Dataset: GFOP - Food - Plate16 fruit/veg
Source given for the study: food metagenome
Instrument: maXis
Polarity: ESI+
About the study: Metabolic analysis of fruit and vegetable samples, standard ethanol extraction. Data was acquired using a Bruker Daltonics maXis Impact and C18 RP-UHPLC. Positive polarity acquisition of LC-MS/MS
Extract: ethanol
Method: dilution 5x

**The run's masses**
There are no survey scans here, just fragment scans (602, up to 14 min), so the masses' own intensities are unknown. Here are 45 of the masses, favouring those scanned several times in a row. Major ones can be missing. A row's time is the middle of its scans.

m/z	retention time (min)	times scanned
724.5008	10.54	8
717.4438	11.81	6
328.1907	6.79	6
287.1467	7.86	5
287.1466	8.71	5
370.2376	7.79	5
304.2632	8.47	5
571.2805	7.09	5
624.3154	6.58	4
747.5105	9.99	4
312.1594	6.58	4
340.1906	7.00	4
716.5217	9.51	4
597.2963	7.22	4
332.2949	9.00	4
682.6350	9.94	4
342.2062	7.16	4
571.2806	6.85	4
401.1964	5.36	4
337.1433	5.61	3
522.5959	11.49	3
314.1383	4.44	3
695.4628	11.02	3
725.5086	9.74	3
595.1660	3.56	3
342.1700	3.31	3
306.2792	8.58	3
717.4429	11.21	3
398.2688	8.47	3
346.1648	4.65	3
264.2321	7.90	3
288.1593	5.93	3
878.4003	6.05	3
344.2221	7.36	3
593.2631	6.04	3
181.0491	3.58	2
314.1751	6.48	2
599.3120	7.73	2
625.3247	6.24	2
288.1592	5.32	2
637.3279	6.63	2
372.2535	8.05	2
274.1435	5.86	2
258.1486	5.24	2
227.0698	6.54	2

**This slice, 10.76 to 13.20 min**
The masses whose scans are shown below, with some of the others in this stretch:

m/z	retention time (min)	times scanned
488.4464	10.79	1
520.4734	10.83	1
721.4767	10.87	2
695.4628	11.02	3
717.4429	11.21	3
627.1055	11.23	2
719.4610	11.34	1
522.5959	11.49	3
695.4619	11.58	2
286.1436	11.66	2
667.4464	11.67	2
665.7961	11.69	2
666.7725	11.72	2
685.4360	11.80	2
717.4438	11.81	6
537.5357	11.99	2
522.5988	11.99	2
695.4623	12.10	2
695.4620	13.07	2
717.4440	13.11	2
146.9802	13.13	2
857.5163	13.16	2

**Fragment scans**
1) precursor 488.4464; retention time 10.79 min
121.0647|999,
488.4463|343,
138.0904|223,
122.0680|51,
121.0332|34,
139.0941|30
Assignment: Low-mass fragments fit 121.0647 C8H9O+. Tentative formulas, best first: C32H58NO2+ 0.36.

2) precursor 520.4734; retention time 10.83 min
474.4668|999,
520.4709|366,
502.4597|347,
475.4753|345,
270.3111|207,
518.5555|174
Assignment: Ion formula probably C33H62NO3+. Estimated probability 0.59.
Fragment ions:
  520.4709: precursor
  502.4597: C33H60NO2+ loss of H2O
  474.4668: C32H60NO+ loss of CH2O2

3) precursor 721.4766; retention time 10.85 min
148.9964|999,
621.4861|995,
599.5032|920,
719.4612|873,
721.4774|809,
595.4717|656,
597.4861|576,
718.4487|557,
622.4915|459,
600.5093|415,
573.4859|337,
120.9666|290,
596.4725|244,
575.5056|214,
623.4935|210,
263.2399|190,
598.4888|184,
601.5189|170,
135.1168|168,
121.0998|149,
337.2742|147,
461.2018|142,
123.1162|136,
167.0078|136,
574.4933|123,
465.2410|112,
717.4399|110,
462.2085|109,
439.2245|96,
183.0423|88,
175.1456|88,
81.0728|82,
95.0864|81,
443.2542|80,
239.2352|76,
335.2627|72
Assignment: [M+Na]+ of C39H71O8P; probably CCC=CCC=CCC=CCCCCCCCC(=O)OC(COC(=O)CCCCCCCCCCCCCCC)COP(=O)(O)OCC or a near isomer. Estimated probability 0.85. Likely class: Glycerophospholipids.
Candidates for C39H71O8P [M+Na]+, with the chance of each:
  40% CCC=CCC=CCC=CCCCCCCCC(=O)OC(COC(=O)CCCCCCCCCCCCCCC)COP(=O)(O)OCC
  4% CCCC=CCC=CCCCCCCCC(=O)OC(COC(=O)CCCCCCCC=CCCCCCCCC)COP(=O)(O)OCC
  3% CCC=CCC=CCC=CCCCCCCCCCC(=O)OC(COC(=O)CCCCCCCCCCCCC)COP(=O)(O)OCC
  53% none of these
Fragment ions:
  721.4774: precursor
  601.5189: C37H70NaO4+
  599.5032: C37H68NaO4+
  597.4861: C37H66NaO4+
  575.5056: C37H67O4+
  439.2245: C23H36O6P+
  337.2742: C21H37O3+
  167.0078: C2H9NaO5P+
  148.9964: C2H7NaO4P+
  135.1168: C10H15+
  123.1162: C9H15+
  95.0864: C7H11+

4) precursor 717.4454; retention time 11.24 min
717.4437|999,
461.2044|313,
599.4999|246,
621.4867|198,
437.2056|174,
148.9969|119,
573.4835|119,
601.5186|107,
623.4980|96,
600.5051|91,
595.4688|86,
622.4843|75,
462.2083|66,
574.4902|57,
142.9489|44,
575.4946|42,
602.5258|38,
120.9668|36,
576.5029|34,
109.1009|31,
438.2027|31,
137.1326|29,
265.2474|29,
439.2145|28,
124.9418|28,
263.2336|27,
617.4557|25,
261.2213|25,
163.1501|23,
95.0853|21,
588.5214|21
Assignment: Low-mass fragments fit 137.1326 C10H17+, 109.1009 C8H13+, 95.0853 C7H11+.

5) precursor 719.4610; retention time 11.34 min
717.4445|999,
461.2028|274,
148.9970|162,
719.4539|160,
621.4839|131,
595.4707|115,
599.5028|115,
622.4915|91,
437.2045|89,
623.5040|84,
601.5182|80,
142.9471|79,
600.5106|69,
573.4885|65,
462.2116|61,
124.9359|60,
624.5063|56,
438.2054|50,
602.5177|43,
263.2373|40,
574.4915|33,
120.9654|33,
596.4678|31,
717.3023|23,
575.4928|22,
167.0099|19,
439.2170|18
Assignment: Ion formula probably C39H69NaO8P+.

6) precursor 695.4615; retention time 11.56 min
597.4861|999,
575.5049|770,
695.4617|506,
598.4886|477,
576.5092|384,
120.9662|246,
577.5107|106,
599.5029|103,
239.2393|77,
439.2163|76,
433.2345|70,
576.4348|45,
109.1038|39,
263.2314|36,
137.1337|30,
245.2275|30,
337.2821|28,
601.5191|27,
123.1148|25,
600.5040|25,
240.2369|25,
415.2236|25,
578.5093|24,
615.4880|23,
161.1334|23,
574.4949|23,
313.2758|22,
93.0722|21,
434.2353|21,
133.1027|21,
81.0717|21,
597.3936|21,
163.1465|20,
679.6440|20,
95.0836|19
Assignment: Ion C37H69NaO8P+, likely [M+Na]+ of C37H69O8P; structure open.

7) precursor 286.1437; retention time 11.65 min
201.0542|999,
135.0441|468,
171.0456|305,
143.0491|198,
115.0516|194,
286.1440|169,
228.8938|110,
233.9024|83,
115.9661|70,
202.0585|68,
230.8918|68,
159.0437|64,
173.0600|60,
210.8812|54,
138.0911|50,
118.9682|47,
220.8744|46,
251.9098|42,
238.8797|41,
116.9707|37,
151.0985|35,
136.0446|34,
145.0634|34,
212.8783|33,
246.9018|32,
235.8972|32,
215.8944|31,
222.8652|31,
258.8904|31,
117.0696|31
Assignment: The ion is C17H20NO3+. Estimated probability 1.00.
Fragment ions:
  286.1440: precursor
  201.0542: C12H9O3+ loss of C5H11N
  173.0600: C11H9O2+
  159.0437: C10H7O2+
  143.0491: C10H7O+
  138.0911: C8H12NO+
  135.0441: C8H7O2+

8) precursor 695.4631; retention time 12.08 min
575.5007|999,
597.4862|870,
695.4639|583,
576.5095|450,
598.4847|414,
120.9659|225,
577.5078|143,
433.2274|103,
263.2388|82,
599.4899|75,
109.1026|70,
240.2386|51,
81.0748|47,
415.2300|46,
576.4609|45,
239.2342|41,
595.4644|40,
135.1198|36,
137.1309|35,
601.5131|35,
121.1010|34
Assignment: Ion C37H69NaO8P+, likely [M+Na]+ of C37H69O8P; structure open. Estimated probability 0.94.
Fragment ions:
  695.4639: precursor
  597.4862: C37H66NaO4+ loss of H3PO4
  575.5007: C35H68NaO4+

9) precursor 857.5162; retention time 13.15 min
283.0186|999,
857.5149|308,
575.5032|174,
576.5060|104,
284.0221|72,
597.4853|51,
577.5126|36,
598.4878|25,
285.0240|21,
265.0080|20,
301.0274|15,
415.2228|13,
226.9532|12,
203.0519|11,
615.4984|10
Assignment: Ion C43H79NaO13P+, likely [M+Na]+ of C43H79O13P; structure open. Estimated probability 0.99. Likely class: Glycerophospholipids.
Fragment ions:
  857.5149: precursor
  283.0186: C6H13NaO9P+

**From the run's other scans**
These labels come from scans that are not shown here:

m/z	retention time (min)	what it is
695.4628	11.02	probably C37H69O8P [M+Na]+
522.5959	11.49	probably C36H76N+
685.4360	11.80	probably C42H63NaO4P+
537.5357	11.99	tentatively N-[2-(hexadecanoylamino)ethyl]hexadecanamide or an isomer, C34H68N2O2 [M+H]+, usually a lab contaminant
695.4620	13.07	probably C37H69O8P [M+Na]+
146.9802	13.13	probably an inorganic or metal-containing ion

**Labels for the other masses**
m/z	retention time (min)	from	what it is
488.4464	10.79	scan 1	not assigned
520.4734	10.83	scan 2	tentatively C33H62NO3+
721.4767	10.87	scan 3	likely CCC=CCC=CCC=CCCCCCCCC(=O)OC(COC(=O)CCCCCCCCCCCCCCC)COP(=O)(O)OCC or an isomer, C39H71O8P [M+Na]+
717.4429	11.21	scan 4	not assigned
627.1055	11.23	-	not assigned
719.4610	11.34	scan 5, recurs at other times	tentatively C39H69NaO8P+ (perhaps background, or a peak's tail)
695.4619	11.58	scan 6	probably C37H69O8P [M+Na]+
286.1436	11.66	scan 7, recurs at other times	C17H20NO3+ (perhaps background, or a peak's tail)
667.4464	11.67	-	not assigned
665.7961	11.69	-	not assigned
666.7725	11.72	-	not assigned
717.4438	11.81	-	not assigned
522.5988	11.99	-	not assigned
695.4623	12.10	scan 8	probably C37H69O8P [M+Na]+
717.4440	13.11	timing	probably [M+2Na-H]+ of the molecule that gives 695.4620 (C37H69O8P)
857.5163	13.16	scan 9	probably C43H79O13P [M+Na]+

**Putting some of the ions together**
- At 13.07 min, 2 masses probably come from one molecule, C37H69O8P: 695.4620 [M+Na]+ and 717.4440 [M+2Na-H]+.